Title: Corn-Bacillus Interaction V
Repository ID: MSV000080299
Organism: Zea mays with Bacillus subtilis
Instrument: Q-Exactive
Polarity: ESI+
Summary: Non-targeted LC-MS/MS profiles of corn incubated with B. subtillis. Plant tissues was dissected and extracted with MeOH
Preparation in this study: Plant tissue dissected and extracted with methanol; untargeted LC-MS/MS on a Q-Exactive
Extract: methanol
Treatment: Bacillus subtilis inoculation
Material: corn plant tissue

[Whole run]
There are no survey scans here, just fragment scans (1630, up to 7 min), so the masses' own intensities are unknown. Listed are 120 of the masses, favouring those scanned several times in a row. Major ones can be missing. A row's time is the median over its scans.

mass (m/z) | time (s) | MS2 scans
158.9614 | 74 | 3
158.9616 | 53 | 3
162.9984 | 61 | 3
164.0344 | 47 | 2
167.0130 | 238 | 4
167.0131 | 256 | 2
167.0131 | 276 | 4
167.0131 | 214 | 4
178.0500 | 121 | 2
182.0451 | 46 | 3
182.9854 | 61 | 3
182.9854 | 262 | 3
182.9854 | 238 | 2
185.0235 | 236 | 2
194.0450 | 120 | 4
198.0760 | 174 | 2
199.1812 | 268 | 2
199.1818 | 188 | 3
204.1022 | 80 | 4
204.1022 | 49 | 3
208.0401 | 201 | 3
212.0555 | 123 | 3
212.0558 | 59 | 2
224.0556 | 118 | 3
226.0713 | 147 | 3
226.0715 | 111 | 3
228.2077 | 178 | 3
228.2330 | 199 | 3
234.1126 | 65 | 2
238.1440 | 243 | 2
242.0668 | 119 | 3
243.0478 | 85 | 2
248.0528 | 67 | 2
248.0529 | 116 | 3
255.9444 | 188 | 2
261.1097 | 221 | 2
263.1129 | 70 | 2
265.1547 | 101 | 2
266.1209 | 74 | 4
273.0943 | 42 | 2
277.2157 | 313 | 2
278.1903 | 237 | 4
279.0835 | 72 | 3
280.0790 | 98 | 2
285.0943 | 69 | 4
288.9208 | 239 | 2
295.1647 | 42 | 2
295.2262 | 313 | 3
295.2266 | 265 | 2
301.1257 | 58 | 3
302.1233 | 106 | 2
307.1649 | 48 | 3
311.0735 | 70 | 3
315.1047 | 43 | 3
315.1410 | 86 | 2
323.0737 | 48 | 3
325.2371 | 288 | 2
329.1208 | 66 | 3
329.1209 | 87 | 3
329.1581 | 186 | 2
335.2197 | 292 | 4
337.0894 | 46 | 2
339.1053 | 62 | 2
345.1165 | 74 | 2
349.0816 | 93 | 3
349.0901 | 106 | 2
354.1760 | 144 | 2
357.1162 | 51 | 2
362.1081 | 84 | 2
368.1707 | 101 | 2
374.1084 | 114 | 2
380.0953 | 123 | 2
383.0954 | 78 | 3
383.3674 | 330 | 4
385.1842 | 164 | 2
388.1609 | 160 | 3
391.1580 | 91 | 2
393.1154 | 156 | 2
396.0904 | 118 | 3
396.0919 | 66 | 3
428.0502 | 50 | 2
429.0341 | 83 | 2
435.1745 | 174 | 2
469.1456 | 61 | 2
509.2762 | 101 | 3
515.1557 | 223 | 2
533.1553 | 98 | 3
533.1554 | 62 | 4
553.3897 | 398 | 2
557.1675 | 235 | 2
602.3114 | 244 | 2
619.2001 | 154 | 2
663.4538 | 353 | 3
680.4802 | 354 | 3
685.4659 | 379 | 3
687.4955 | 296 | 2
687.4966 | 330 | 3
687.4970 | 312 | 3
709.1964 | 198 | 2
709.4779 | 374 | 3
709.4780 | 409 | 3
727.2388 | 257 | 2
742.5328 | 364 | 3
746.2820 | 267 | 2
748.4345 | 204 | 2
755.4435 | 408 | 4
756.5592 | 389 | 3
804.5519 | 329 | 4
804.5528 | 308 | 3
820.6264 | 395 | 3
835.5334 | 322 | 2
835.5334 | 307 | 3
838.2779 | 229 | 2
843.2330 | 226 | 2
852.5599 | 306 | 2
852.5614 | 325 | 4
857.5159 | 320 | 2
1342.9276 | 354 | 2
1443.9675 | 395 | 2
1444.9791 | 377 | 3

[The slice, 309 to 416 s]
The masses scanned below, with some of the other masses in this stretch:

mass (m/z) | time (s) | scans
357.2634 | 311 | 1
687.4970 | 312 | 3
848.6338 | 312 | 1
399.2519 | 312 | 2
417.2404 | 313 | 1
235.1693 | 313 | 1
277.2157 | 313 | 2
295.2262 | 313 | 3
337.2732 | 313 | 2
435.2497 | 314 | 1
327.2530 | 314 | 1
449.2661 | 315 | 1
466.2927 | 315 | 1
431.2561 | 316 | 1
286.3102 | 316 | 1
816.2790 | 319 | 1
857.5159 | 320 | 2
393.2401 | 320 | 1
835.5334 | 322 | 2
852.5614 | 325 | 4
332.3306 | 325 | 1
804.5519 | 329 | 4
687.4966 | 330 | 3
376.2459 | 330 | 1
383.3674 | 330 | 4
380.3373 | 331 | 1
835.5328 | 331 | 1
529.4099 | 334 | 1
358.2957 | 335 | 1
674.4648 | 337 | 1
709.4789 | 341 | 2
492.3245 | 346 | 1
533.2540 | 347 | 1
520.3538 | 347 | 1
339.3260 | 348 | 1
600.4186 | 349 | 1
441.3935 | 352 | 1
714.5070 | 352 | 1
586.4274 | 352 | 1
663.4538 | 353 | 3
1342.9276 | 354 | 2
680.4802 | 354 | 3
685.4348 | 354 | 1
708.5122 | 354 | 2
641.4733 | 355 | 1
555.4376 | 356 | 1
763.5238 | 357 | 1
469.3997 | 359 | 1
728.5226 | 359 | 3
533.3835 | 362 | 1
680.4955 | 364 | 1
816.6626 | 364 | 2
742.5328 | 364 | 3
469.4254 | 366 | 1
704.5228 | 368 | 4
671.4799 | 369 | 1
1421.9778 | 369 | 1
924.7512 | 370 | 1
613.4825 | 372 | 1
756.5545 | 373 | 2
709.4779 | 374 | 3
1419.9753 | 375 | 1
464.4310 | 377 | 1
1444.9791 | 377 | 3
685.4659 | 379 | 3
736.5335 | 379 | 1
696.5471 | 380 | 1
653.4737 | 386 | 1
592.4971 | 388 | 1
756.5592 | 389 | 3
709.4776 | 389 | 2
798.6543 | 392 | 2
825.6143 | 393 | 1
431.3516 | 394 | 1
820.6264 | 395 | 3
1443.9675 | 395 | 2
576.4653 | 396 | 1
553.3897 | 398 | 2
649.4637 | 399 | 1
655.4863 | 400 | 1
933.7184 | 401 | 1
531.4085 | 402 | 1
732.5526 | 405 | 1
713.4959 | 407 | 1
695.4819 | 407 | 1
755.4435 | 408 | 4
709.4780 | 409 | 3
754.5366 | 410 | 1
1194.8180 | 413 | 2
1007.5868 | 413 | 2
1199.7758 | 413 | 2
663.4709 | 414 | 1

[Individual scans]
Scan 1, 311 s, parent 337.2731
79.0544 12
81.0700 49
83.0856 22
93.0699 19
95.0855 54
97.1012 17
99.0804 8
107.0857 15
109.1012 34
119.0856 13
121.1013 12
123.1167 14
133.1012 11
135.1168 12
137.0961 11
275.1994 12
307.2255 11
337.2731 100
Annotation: A weak lead: MG 18:2, C21H38O4, [M+H-H2O]+.
Peaks:
  m/z 337.2731 C21H37O3+ (precursor)
  m/z 307.2255 C19H31O3+ (C2H6 lost)
  m/z 275.1994 C18H27O2+
  m/z 137.0961 C9H13O+
  m/z 135.1168 C10H15+
  m/z 133.1012 C10H13+
  m/z 123.1167 C9H15+
  m/z 121.1013 C9H13+
  m/z 119.0856 C9H11+
  m/z 109.1012 C8H13+
  m/z 107.0857 C8H11+
  m/z 99.0804 C6H11O+
  m/z 97.1012 C7H13+
  m/z 95.0855 C7H11+
  m/z 93.0699 C7H9+
  m/z 83.0856 C6H11+
  m/z 81.0700 C6H9+
  m/z 79.0544 C6H7+

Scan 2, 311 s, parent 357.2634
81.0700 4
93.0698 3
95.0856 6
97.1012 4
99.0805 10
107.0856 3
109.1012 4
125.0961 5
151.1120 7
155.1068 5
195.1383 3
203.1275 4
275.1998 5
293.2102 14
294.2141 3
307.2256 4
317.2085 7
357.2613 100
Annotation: C20H37O5+; most likely C20H36O5 as [M+H]+. No structure assigned.
Peaks:
  m/z 357.2613 C20H37O5+ (precursor)
  m/z 307.2256 C19H31O3+
  m/z 293.2102 C18H29O3+
  m/z 275.1998 C18H27O2+
  m/z 203.1275 C10H19O4+ (C10H18O lost)
  m/z 195.1383 C12H19O2+ (C8H18O3 lost)
  m/z 155.1068 C9H15O2+
  m/z 151.1120 C10H15O+
  m/z 125.0961 C8H13O+
  m/z 109.1012 C8H13+
  m/z 107.0856 C8H11+
  m/z 99.0805 C6H11O+
  m/z 97.1012 C7H13+
  m/z 95.0856 C7H11+
  m/z 93.0698 C7H9+
  m/z 81.0700 C6H9+

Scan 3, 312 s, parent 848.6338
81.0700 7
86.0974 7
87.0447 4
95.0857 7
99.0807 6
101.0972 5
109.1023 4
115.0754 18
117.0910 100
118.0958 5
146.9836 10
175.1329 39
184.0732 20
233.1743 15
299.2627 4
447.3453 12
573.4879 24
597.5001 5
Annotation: [M+NH4]+ of C42H86O15, probably CC(O)COC(C)COC(C)COC(C)COC(C)COC(C)COC(C)COC(C)COC(C)COC(C)COC(C)COC(C)COC(C)COC(C)CO. Likely class: Organooxygen compounds.
Possible structures for C42H86O15 [M+NH4]+ (probability):
  CC(O)COC(C)COC(C)COC(C)COC(C)COC(C)COC(C)COC(C)COC(C)COC(C)COC(C)COC(C)COC(C)COC(C)CO, p=0.75
  something else, p=0.25
Peaks:
  m/z 447.3453 C28H47O4+
  m/z 233.1743 C12H25O4+
  m/z 175.1329 C9H19O3+
  m/z 117.0910 C6H13O2+
  m/z 115.0754 C6H11O2+
  m/z 99.0807 C6H11O+
  m/z 95.0857 C7H11+
  m/z 81.0700 C6H9+

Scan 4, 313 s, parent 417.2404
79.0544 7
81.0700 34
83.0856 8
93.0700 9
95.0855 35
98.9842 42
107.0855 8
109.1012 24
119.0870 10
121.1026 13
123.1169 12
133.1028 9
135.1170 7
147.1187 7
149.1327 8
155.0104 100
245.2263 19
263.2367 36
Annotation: Ion formula probably C21H38O6P+.
Possible structures for C21H37O6P [M+H]+ (probability):
  CPA(18:2(9Z,12Z)/0:0), CCCCCC=CCC=CCCCCCCCC(=O)OCC1COP(=O)(O)O1, p=0.43
  something else, p=0.57
Peaks:
  m/z 263.2367 C18H31O+ (C3H7O5P lost)
  m/z 245.2263 C18H29+ (C3H9O6P lost)
  m/z 155.0104 C3H8O5P+
  m/z 149.1327 C11H17+
  m/z 135.1170 C10H15+
  m/z 123.1169 C9H15+
  m/z 109.1012 C8H13+
  m/z 107.0855 C8H11+
  m/z 98.9842 H4O4P+
  m/z 95.0855 C7H11+
  m/z 93.0700 C7H9+
  m/z 83.0856 C6H11+
  m/z 81.0700 C6H9+
  m/z 79.0544 C6H7+

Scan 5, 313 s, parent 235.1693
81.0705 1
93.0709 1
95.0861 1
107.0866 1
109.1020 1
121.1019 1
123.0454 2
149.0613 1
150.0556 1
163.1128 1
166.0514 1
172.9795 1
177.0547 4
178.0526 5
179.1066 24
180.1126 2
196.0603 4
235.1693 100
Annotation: Composition C15H23O2+; not identified further. A better scan would help confirm this.
Peaks:
  m/z 235.1693 C15H23O2+ (precursor)
  m/z 179.1066 C11H15O2+ (C4H8 lost)
  m/z 95.0861 C7H11+ (C8H12O2 lost)

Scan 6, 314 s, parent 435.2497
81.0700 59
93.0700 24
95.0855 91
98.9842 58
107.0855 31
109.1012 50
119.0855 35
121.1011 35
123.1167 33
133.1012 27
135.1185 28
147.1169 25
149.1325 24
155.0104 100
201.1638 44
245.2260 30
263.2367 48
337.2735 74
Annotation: A weak lead: LPA 18:2, C21H39O7P, [M+H]+.
Peaks:
  m/z 337.2735 C21H37O3+ (H3PO4 lost)
  m/z 263.2367 C18H31O+ (C3H9O6P lost)
  m/z 245.2260 C18H29+
  m/z 201.1638 C15H21+
  m/z 155.0104 C3H8O5P+
  m/z 149.1325 C11H17+
  m/z 147.1169 C11H15+
  m/z 133.1012 C10H13+
  m/z 123.1167 C9H15+
  m/z 121.1011 C9H13+
  m/z 119.0855 C9H11+
  m/z 109.1012 C8H13+
  m/z 107.0855 C8H11+
  m/z 98.9842 H4O4P+
  m/z 95.0855 C7H11+
  m/z 93.0700 C7H9+
  m/z 81.0700 C6H9+

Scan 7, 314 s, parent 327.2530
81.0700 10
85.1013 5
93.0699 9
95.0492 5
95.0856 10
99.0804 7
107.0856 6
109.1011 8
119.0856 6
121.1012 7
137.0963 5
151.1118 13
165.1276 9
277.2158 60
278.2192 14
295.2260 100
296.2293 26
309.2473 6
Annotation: C19H35O4+; most likely C19H34O4 as [M+H]+. No structure assigned.
Possible structures for C19H34O4 [M+H]+ (probability):
  methyl 9,12-dioxooctadecanoate, CCCCCCC(=O)CCC(=O)CCCCCCCC(=O)OC, p=0.22
  methyl 8,11-dioxooctadecanoate, CCCCCCCC(=O)CCC(=O)CCCCCCC(=O)OC, p=0.03
  something else, p=0.75
Peaks:
  m/z 295.2260 C18H31O3+ (CH4O lost)
  m/z 277.2158 C18H29O2+
  m/z 165.1276 C11H17O+ (C8H18O3 lost)
  m/z 151.1118 C10H15O+ (C9H20O3 lost)
  m/z 137.0963 C9H13O+ (C10H22O3 lost)
  m/z 121.1012 C9H13+
  m/z 119.0856 C9H11+
  m/z 109.1011 C8H13+
  m/z 107.0856 C8H11+
  m/z 99.0804 C6H11O+
  m/z 95.0856 C7H11+
  m/z 95.0492 C6H7O+
  m/z 93.0699 C7H9+
  m/z 85.1013 C6H13+
  m/z 81.0700 C6H9+

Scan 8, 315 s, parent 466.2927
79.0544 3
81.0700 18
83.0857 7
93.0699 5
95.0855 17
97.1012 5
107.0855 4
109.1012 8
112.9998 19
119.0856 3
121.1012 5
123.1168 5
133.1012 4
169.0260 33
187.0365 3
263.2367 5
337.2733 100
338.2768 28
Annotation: [M+NH4]+ of C22H41O7P; a weak lead is CCCCCC=CCC=CCCCCCCCC(=O)OCC(O)COP(=O)(O)OC or something close to it.
Peaks:
  m/z 337.2733 C21H37O3+
  m/z 263.2367 C18H31O+
  m/z 169.0260 C4H10O5P+
  m/z 123.1168 C9H15+
  m/z 121.1012 C9H13+
  m/z 112.9998 CH6O4P+
  m/z 109.1012 C8H13+
  m/z 107.0855 C8H11+
  m/z 97.1012 C7H13+
  m/z 95.0855 C7H11+
  m/z 93.0699 C7H9+
  m/z 83.0857 C6H11+
  m/z 81.0700 C6H9+

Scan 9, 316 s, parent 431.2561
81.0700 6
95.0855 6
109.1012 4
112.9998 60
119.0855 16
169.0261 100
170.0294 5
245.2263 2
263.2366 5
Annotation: Comes out with scan 8, and together they fit one molecule, C22H41O7P, as [M+NH4]+ there and [M+H-H2O]+ here. The ion is then C22H40O6P+.
Peaks:
  m/z 263.2366 C18H31O+ (C4H9O5P lost)
  m/z 169.0261 C4H10O5P+
  m/z 119.0855 C9H11+
  m/z 112.9998 CH6O4P+
  m/z 95.0855 C7H11+
  m/z 81.0700 C6H9+

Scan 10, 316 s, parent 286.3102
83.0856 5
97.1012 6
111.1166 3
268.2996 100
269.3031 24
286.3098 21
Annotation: [M+H]+ of C18H39NO; a weak lead is 1-aminooctadecan-4-ol, CCCCCCCCCCCCCCC(O)CCCN or something close to it.
Peaks:
  m/z 286.3098 C18H40NO+ (precursor)
  m/z 268.2996 C18H38N+ (H2O lost)
  m/z 97.1012 C7H13+
  m/z 83.0856 C6H11+

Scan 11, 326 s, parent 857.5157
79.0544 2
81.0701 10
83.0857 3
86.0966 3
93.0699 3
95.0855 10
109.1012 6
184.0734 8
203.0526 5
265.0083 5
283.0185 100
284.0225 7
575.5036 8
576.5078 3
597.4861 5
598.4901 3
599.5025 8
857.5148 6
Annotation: C43H79NaO13P+; most likely C43H79O13P as [M+Na]+. No structure assigned. Likely class: Glycerophospholipids.
Peaks:
  m/z 857.5148 C43H79NaO13P+ (precursor)
  m/z 283.0185 C6H13NaO9P+
  m/z 265.0083 C6H11NaO8P+
  m/z 203.0526 C6H12NaO6+
  m/z 109.1012 C8H13+
  m/z 95.0855 C7H11+
  m/z 81.0701 C6H9+

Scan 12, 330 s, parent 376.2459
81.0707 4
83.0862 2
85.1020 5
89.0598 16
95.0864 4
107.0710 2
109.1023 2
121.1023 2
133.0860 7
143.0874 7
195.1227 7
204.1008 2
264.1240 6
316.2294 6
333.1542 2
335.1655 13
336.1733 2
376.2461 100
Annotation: C20H35NNaO4+; most likely C20H35NO4 as [M+Na]+. No structure assigned. Likely class: Fatty Acyls. Another ion of the same compound would help confirm this.
Peaks:
  m/z 376.2461 C20H35NNaO4+ (precursor)
  m/z 204.1008 C12H14NO2+
  m/z 107.0710 C4H11O3+
  m/z 95.0864 C7H11+
  m/z 85.1020 C6H13+
  m/z 83.0862 C6H11+
  m/z 81.0707 C6H9+

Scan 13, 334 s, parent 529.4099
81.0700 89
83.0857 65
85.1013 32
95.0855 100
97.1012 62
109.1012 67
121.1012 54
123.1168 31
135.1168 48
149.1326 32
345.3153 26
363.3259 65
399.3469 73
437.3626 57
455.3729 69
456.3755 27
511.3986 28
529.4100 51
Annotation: Ion formula probably C30H57O7+.
Peaks:
  m/z 529.4100 C30H57O7+ (precursor)
  m/z 511.3986 C30H55O6+ (H2O lost)
  m/z 455.3729 C27H51O5+ (C3H6O2 lost)
  m/z 437.3626 C27H49O4+ (C3H8O3 lost)
  m/z 399.3469 C24H47O4+ (C6H10O3 lost)
  m/z 363.3259 C24H43O2+ (C6H14O5 lost)
  m/z 149.1326 C11H17+
  m/z 135.1168 C10H15+
  m/z 123.1168 C9H15+
  m/z 121.1012 C9H13+
  m/z 109.1012 C8H13+
  m/z 97.1012 C7H13+
  m/z 95.0855 C7H11+
  m/z 85.1013 C6H13+
  m/z 83.0857 C6H11+
  m/z 81.0700 C6H9+

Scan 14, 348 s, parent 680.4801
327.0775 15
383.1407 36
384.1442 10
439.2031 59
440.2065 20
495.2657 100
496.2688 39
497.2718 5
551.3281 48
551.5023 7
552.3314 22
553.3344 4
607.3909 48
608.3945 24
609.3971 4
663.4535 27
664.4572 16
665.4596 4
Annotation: [M+NH4]+ of C42H63O4P, probably Tris(2,4-di-tert-butylphenyl)phosphate, CC(C)(C)c1ccc(OP(=O)(Oc2ccc(C(C)(C)C)cc2C(C)(C)C)Oc2ccc(C(C)(C)C)cc2C(C)(C)C)c(C(C)(C)C)c1. Likely class: Organic phosphoric acids and derivatives.
Possible structures for C42H63O4P [M+NH4]+ (probability):
  Tris(2,4-di-tert-butylphenyl)phosphate, CC(C)(C)c1ccc(OP(=O)(Oc2ccc(C(C)(C)C)cc2C(C)(C)C)Oc2ccc(C(C)(C)C)cc2C(C)(C)C)c(C(C)(C)C)c1, p=0.85
  something else, p=0.15
Peaks:
  m/z 663.4535 C42H64O4P+ (NH3 lost)
  m/z 607.3909 C38H56O4P+ (C4H11N lost)
  m/z 551.3281 C34H48O4P+ (C8H19N lost)
  m/z 495.2657 C30H40O4P+ (C12H27N lost)
  m/z 439.2031 C26H32O4P+
  m/z 383.1407 C22H24O4P+
  m/z 327.0775 C18H16O4P+

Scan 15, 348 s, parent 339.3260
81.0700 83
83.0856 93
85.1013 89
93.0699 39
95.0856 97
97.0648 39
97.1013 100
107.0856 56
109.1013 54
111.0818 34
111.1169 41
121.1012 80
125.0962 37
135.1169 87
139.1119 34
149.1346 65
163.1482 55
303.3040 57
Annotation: A weak lead: FA 18:1 ester of butanol, C22H42O2, [M+H]+.
Peaks:
  m/z 303.3040 C22H39+ (2 H2O lost)
  m/z 163.1482 C12H19+
  m/z 139.1119 C9H15O+
  m/z 135.1169 C10H15+
  m/z 125.0962 C8H13O+
  m/z 121.1012 C9H13+
  m/z 111.1169 C8H15+
  m/z 109.1013 C8H13+
  m/z 107.0856 C8H11+
  m/z 97.1013 C7H13+
  m/z 97.0648 C6H9O+
  m/z 95.0856 C7H11+
  m/z 93.0699 C7H9+
  m/z 85.1013 C6H13+
  m/z 83.0856 C6H11+
  m/z 81.0700 C6H9+

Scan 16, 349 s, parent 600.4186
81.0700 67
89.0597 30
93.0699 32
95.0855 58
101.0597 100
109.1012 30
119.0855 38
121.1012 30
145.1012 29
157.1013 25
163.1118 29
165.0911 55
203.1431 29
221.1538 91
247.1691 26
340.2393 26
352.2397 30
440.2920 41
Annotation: By mass alone: 157.1013 C12H13+, 145.1012 C11H13+, 121.1012 C9H13+, 119.0855 C9H11+, 109.1012 C8H13+, 95.0855 C7H11+, 93.0699 C7H9+, 89.0597 C4H9O2+, 81.0700 C6H9+.

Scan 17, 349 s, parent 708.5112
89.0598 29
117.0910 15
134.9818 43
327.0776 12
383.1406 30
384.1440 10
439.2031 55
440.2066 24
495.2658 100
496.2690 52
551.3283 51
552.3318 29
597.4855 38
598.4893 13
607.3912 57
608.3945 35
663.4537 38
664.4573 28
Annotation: Ranked ion formulas (unconfirmed): C37H76NO7P2+ 0.18. Neutral losses: C2H7N to 663.4537. By mass alone: 89.0598 C4H9O2+.

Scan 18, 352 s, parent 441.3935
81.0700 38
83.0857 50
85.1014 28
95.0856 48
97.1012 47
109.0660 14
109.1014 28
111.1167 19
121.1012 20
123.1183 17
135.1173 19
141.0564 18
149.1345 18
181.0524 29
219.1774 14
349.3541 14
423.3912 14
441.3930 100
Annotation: A weak lead: MG 24:1, C27H52O4, [M+H]+.
Peaks:
  m/z 441.3930 C27H53O4+ (precursor)
  m/z 135.1173 C10H15+
  m/z 121.1012 C9H13+
  m/z 111.1167 C8H15+
  m/z 109.1014 C8H13+
  m/z 97.1012 C7H13+
  m/z 95.0856 C7H11+
  m/z 85.1014 C6H13+
  m/z 83.0857 C6H11+
  m/z 81.0700 C6H9+

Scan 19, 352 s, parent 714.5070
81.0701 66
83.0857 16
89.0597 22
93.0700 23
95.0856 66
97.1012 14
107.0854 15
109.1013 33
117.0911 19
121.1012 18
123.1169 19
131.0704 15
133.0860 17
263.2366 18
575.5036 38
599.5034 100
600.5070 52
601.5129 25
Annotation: Ion formula probably C39H73NO8P+.
Peaks:
  m/z 575.5036 C37H67O4+ (C2H6NO4P lost)
  m/z 263.2366 C18H31O+
  m/z 131.0704 C6H11O3+
  m/z 123.1169 C9H15+
  m/z 121.1012 C9H13+
  m/z 117.0911 C6H13O2+
  m/z 109.1013 C8H13+
  m/z 107.0854 C8H11+
  m/z 97.1012 C7H13+
  m/z 95.0856 C7H11+
  m/z 93.0700 C7H9+
  m/z 83.0857 C6H11+
  m/z 81.0701 C6H9+

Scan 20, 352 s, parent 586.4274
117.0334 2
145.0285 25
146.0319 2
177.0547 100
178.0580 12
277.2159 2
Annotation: Ion formula probably C32H60NO8+. A better scan would help confirm this.
Peaks:
  m/z 177.0547 C10H9O3+
  m/z 145.0285 C9H5O2+

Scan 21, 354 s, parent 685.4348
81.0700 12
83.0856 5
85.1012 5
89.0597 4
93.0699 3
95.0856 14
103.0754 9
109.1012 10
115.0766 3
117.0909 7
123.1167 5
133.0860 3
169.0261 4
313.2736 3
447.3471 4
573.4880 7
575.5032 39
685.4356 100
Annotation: Elutes with scan 14, and the two masses fit one molecule, C42H63O4P, as [M+NH4]+ there and [M+Na]+ here. So this ion is probably C42H63NaO4P+.

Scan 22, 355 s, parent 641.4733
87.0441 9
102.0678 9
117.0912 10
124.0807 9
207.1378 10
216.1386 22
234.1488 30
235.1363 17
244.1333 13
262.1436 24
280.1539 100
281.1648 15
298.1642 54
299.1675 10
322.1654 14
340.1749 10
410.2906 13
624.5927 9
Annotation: Ion formula probably C35H65N2O8+.
Peaks:
  m/z 410.2906 C23H40NO5+
  m/z 340.1749 C17H26NO6+
  m/z 322.1654 C17H24NO5+
  m/z 298.1642 C15H24NO5+
  m/z 281.1648 C18H21N2O+
  m/z 280.1539 C15H22NO4+
  m/z 262.1436 C15H20NO3+
  m/z 244.1333 C15H18NO2+
  m/z 235.1363 C17H17N+•
  m/z 234.1488 C14H20NO2+
  m/z 216.1386 C14H18NO+
  m/z 207.1378 C13H19O2+
  m/z 117.0912 C6H13O2+
  m/z 87.0441 C4H7O2+

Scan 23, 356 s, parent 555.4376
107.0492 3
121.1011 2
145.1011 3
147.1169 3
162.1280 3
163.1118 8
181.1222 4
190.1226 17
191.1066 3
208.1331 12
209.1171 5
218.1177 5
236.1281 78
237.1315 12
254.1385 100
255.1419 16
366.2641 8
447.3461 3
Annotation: Ion formula probably C31H59N2O6+.
Peaks:
  m/z 366.2641 C21H36NO4+ (C10H23NO2 lost)
  m/z 254.1385 C13H20NO4+
  m/z 236.1281 C13H18NO3+
  m/z 218.1177 C13H16NO2+
  m/z 209.1171 C12H17O3+
  m/z 208.1331 C12H18NO2+
  m/z 190.1226 C12H16NO+
  m/z 181.1222 C11H17O2+
  m/z 163.1118 C11H15O+

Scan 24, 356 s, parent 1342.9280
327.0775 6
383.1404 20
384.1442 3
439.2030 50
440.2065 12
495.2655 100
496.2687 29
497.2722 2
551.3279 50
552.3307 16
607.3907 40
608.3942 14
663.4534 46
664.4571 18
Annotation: Elutes with scan 14, and together they fit one molecule, C42H63O4P, as [M+NH4]+ there and [2M+NH4]+ here. That would make the ion C84H130NO8P2+.

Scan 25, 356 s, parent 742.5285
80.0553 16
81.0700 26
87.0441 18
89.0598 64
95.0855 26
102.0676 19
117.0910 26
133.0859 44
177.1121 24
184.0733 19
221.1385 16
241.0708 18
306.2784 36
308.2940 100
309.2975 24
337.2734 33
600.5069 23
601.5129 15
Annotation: Ion formula probably C41H75NO8P+. The selected precursor is its M+2 isotope peak.

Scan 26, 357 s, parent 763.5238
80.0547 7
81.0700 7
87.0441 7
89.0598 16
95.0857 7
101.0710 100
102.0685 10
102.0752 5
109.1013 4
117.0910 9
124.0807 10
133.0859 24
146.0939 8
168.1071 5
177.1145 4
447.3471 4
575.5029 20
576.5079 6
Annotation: Ion formula probably C42H77NaO8P+. Another ion of the same compound would help confirm this. Much of the strong signal is not assigned to this ion.

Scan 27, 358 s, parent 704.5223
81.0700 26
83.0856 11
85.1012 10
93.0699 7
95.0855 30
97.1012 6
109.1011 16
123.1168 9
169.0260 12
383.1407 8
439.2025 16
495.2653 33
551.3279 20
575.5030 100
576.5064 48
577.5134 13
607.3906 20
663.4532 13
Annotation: [M+NH4]+ of C38H71O8P; a weak lead is CCCCC=CCC=CCCCCCCCC(=O)OC(COC(=O)CCCCCCCCCCCCCCCC)COP(=O)(O)OC or something close to it. Likely class: Glycerophospholipids.
Peaks:
  m/z 575.5030 C37H67O4+
  m/z 169.0260 C4H10O5P+
  m/z 123.1168 C9H15+
  m/z 109.1011 C8H13+
  m/z 97.1012 C7H13+
  m/z 95.0855 C7H11+
  m/z 93.0699 C7H9+
  m/z 85.1012 C6H13+
  m/z 83.0856 C6H11+
  m/z 81.0700 C6H9+

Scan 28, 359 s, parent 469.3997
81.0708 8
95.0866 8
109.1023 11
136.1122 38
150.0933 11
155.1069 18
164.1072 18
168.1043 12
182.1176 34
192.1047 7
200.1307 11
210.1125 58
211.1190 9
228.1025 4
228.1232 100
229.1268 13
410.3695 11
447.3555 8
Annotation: Ranked ion formulas (unconfirmed): C27H53N2O4+ 0.57. Top candidate: [M+H]+ of C27H52N2O4. Assuming C27H53N2O4+: assigned product ions: 228.1232 C11H18NO4+, 210.1125 C11H16NO3+, 182.1176 C10H16NO2+, 164.1072 C10H14NO+, 155.1069 C9H15O2+, 136.1122 C9H14N+, 81.0708 C6H9+.

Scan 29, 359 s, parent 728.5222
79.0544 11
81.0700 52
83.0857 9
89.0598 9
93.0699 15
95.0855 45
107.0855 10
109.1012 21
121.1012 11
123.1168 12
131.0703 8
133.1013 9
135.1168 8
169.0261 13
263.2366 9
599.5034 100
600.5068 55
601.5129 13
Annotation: Ion formula probably C40H75NO8P+.
Peaks:
  m/z 599.5034 C39H67O4+
  m/z 263.2366 C18H31O+
  m/z 169.0261 C4H10O5P+
  m/z 135.1168 C10H15+
  m/z 133.1013 C10H13+
  m/z 131.0703 C6H11O3+
  m/z 123.1168 C9H15+
  m/z 121.1012 C9H13+
  m/z 109.1012 C8H13+
  m/z 107.0855 C8H11+
  m/z 95.0855 C7H11+
  m/z 93.0699 C7H9+
  m/z 83.0857 C6H11+
  m/z 81.0700 C6H9+
  m/z 79.0544 C6H7+

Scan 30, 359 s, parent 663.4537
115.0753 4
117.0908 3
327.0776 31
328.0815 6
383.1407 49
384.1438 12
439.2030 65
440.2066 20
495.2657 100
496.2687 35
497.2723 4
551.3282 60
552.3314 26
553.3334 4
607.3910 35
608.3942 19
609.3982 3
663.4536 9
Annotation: Elutes with scan 14, and the two masses fit one molecule, C42H63O4P, as [M+NH4]+ there and [M+H]+ here. [M+H]+ of Tris(2,4-di-tert-butylphenyl)phosphate (C42H63O4P); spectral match. CC(C)(C)c1ccc(OP(=O)(Oc2ccc(C(C)(C)C)cc2C(C)(C)C)Oc2ccc(C(C)(C)C)cc2C(C)(C)C)c(C(C)(C)C)c1.
Peaks:
  m/z 663.4536 C42H64O4P+ (precursor)
  m/z 607.3910 C38H56O4P+ (C4H8 lost)
  m/z 551.3282 C34H48O4P+ (C8H16 lost)
  m/z 495.2657 C30H40O4P+ (C12H24 lost)
  m/z 439.2030 C26H32O4P+
  m/z 383.1407 C22H24O4P+
  m/z 327.0776 C18H16O4P+

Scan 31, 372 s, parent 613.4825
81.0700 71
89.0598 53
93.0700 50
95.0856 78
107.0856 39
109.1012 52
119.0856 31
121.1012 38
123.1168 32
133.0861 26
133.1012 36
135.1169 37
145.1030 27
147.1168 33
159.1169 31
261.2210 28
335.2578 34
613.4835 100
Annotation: Ion formula probably C39H65O5+.
Peaks:
  m/z 613.4835 C39H65O5+ (precursor)
  m/z 335.2578 C21H35O3+
  m/z 261.2210 C18H29O+
  m/z 159.1169 C12H15+
  m/z 147.1168 C11H15+
  m/z 135.1169 C10H15+
  m/z 133.1012 C10H13+
  m/z 123.1168 C9H15+
  m/z 121.1012 C9H13+
  m/z 119.0856 C9H11+
  m/z 109.1012 C8H13+
  m/z 107.0856 C8H11+
  m/z 95.0856 C7H11+
  m/z 93.0700 C7H9+
  m/z 81.0700 C6H9+

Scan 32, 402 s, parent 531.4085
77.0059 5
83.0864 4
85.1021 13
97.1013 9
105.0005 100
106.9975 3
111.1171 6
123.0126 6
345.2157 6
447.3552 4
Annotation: C30H59O5S+; most likely C30H58O5S as [M+H]+. No structure assigned. Likely class: Carboxylic acids and derivatives.
Possible structures for C30H58O5S [M+H]+ (probability):
  Didodecyl 3,3'-sulphinylbispropionate, CCCCCCCCCCCCOC(=O)CC[S+]([O-])CCC(=O)OCCCCCCCCCCCC, p=0.44
  CCCCCCCCCCCCOC(=O)CCSCCC(=O)OCCCCCCC(O)CCCCC, p=0.04
  CCCCCCCCCCCCOC(=O)CCSCC(O)C(=O)OCCCCCCCCCCCC, p=0.03
  CCCCCCCCCCCCOC(=O)CCSCCC(=O)OCCCCCCCCCCCCO (in silico), p=0.03
  something else, p=0.46
Peaks:
  m/z 111.1171 C8H15+
  m/z 105.0005 C3H5O2S+
  m/z 97.1013 C7H13+
  m/z 85.1021 C6H13+
  m/z 83.0864 C6H11+
  m/z 77.0059 C2H5OS+

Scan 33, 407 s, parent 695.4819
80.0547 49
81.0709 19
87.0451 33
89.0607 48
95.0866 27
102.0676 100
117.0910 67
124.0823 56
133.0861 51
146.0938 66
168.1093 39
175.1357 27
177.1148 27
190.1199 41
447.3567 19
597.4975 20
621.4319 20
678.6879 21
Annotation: By mass alone: 133.0861 C6H13O3+, 89.0607 C4H9O2+.

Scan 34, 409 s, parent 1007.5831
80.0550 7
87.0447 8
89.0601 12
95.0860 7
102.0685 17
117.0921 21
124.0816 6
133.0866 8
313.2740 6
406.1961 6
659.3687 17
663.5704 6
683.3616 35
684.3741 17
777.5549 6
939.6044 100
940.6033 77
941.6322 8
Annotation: By mass alone: 133.0866 C6H13O3+, 95.0860 C7H11+, 89.0601 C4H9O2+, 87.0447 C4H7O2+.

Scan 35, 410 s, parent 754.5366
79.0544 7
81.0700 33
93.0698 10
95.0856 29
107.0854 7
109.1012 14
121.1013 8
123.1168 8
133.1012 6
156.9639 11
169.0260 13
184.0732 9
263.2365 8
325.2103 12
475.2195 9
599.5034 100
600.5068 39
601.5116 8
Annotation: Composition C42H77NO8P+; not identified further. Likely class: Glycerophospholipids.
Peaks:
  m/z 599.5034 C39H67O4+ (C3H10NO4P lost)
  m/z 263.2365 C18H31O+
  m/z 184.0732 C5H15NO4P+
  m/z 169.0260 C4H10O5P+
  m/z 133.1012 C10H13+
  m/z 123.1168 C9H15+
  m/z 121.1013 C9H13+
  m/z 109.1012 C8H13+
  m/z 107.0854 C8H11+
  m/z 95.0856 C7H11+
  m/z 93.0698 C7H9+
  m/z 81.0700 C6H9+
  m/z 79.0544 C6H7+

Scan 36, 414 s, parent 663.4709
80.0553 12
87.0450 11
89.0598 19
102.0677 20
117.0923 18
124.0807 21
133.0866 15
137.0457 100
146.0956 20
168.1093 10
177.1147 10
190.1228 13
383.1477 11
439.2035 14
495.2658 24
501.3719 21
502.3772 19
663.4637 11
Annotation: By mass alone: 146.0956 C10H12N+, 133.0866 C6H13O3+, 89.0598 C4H9O2+, 87.0450 C4H7O2+.

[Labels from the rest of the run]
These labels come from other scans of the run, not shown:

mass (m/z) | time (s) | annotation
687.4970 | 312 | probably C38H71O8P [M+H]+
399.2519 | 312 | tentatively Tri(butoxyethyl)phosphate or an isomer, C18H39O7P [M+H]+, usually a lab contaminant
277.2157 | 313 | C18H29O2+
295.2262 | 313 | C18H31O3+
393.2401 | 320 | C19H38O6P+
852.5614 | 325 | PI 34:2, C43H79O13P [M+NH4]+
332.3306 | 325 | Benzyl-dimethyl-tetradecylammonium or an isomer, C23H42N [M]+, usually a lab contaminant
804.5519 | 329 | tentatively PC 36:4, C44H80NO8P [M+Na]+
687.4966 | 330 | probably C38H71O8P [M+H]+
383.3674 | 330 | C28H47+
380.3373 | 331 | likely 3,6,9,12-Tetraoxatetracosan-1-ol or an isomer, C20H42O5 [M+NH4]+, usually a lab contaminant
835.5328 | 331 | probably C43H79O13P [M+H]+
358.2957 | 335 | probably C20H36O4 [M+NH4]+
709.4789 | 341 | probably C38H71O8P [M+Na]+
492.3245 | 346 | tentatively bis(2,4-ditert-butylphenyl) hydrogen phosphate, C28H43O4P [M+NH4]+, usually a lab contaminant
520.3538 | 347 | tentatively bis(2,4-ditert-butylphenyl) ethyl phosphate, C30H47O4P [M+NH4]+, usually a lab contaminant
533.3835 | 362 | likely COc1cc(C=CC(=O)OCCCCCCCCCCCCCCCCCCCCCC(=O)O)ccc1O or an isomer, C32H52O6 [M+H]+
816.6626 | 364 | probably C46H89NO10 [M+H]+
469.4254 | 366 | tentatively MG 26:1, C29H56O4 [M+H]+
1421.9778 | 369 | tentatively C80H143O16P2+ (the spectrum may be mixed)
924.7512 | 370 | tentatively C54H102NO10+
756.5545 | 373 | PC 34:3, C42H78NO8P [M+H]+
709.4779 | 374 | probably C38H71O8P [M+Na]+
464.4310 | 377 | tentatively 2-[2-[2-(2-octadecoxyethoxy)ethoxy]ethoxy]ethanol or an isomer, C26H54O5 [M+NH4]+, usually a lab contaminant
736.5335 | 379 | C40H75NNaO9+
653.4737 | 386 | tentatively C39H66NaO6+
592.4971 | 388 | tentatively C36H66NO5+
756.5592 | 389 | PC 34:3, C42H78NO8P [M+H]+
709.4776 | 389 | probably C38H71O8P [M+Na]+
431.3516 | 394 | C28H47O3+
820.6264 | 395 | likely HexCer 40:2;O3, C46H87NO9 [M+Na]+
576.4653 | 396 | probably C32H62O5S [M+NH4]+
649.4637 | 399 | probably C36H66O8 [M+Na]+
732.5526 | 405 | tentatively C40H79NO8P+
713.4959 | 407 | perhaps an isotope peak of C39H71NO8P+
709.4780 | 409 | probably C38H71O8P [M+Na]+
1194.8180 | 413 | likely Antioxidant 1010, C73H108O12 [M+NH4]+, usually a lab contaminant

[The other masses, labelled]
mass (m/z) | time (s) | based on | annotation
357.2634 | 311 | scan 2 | probably C20H36O5 [M+H]+
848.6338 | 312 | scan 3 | likely CC(O)COC(C)COC(C)COC(C)COC(C)COC(C)COC(C)COC(C)COC(C)COC(C)COC(C)COC(C)COC(C)COC(C)CO, C42H86O15 [M+NH4]+, usually a lab contaminant
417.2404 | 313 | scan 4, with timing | probably [M+H-H2O]+ of the molecule that gives 435.2497 (tentatively LPA 18:2)
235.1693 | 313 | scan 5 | probably C15H23O2+
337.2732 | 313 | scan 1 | tentatively MG 18:2, C21H38O4 [M+H-H2O]+
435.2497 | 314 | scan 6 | tentatively LPA 18:2, C21H39O7P [M+H]+
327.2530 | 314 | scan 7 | probably C19H34O4 [M+H]+
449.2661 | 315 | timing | probably [M+H]+ of the molecule that gives 466.2927 (tentatively CCCCCC=CCC=CCCCCCCCC(=O)OCC(O)COP(=O)(O)OC or an isomer)
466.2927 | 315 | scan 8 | tentatively CCCCCC=CCC=CCCCCCCCC(=O)OCC(O)COP(=O)(O)OC or an isomer, C22H41O7P [M+NH4]+
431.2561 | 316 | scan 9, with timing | probably [M+H-H2O]+ of the molecule that gives 466.2927 (tentatively CCCCCC=CCC=CCCCCCCCC(=O)OCC(O)COP(=O)(O)OC or an isomer)
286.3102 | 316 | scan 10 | tentatively 1-aminooctadecan-4-ol or an isomer, C18H39NO [M+H]+
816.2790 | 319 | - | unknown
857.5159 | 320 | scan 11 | probably C43H79O13P [M+Na]+
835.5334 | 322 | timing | probably [M+H]+ of the molecule that gives 852.5614 (PI 34:2)
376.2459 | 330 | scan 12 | probably C20H35NO4 [M+Na]+
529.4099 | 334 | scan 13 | tentatively C30H57O7+
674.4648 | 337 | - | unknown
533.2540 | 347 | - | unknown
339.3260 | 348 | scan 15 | tentatively FA 18:1 ester of butanol, C22H42O2 [M+H]+
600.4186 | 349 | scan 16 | unknown
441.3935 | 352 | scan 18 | tentatively MG 24:1, C27H52O4 [M+H]+
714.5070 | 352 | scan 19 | tentatively C39H73NO8P+
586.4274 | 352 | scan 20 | tentatively C32H60NO8+
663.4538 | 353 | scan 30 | putatively Tris(2,4-di-tert-butylphenyl)phosphate, C42H63O4P [M+H]+, usually a lab contaminant
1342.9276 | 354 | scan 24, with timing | probably [2M+NH4]+ of the molecule that gives 663.4538 (putatively Tris(2,4-di-tert-butylphenyl)phosphate), usually a lab contaminant
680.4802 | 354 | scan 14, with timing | probably [M+NH4]+ of the molecule that gives 663.4538 (putatively Tris(2,4-di-tert-butylphenyl)phosphate), usually a lab contaminant
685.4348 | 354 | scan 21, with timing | probably [M+Na]+ of the molecule that gives 663.4538 (putatively Tris(2,4-di-tert-butylphenyl)phosphate), usually a lab contaminant
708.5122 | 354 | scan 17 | unknown
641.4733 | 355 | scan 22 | tentatively C35H65N2O8+
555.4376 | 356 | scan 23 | tentatively C31H59N2O6+
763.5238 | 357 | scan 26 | tentatively C42H77NaO8P+ (the spectrum may be mixed)
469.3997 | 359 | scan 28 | unknown
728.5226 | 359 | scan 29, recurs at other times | tentatively C40H75NO8P+ (perhaps background, or a peak's tail)
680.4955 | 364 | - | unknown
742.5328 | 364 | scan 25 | perhaps an isotope peak of C41H75NO8P+
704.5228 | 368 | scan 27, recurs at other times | tentatively CCCCC=CCC=CCCCCCCCC(=O)OC(COC(=O)CCCCCCCCCCCCCCCC)COP(=O)(O)OC or an isomer, C38H71O8P [M+NH4]+ (perhaps background, or a peak's tail)
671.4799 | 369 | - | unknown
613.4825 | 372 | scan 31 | tentatively C39H65O5+
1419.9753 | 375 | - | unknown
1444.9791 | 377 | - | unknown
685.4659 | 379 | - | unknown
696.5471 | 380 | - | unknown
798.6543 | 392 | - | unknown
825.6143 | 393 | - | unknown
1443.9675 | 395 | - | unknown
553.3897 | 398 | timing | probably [M+Na]+ of the molecule that gives 531.4085 (C30H58O5S)
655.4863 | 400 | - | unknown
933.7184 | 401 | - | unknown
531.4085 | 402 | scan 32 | probably C30H58O5S [M+H]+
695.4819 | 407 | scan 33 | unknown
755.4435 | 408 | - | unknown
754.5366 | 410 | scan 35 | C42H77NO8P+
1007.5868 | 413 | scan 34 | unknown
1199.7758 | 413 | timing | probably [M+Na]+ of the molecule that gives 1194.8180 (likely Antioxidant 1010), usually a lab contaminant
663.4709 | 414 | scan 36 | unknown

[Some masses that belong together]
- At 314 s, 2 masses probably come from one molecule, tentatively LPA 18:2 (C21H39O7P): 435.2497 [M+H]+ and 417.2404 [M+H-H2O]+.
- At 315 s, 3 masses probably come from one molecule, tentatively CCCCCC=CCC=CCCCCCCCC(=O)OCC(O)COP(=O)(O)OC or an isomer (C22H41O7P): 466.2927 [M+NH4]+, 449.2661 [M+H]+ and 431.2561 [M+H-H2O]+.
- At 325 s, 2 masses probably come from one molecule, PI 34:2 (C43H79O13P): 852.5614 [M+NH4]+ and 835.5334 [M+H]+.
- At 353 s, 4 masses probably come from one molecule, putatively Tris(2,4-di-tert-butylphenyl)phosphate (C42H63O4P), usually a lab contaminant: 663.4538 [M+H]+, 685.4348 [M+Na]+, 680.4802 [M+NH4]+ and 1342.9276 [2M+NH4]+.
- At 402 s, 2 masses probably come from one molecule, C30H58O5S: 531.4085 [M+H]+ and 553.3897 [M+Na]+.
- At 413 s, 2 masses probably come from one molecule, likely Antioxidant 1010 (C73H108O12), usually a lab contaminant: 1194.8180 [M+NH4]+ and 1199.7758 [M+Na]+.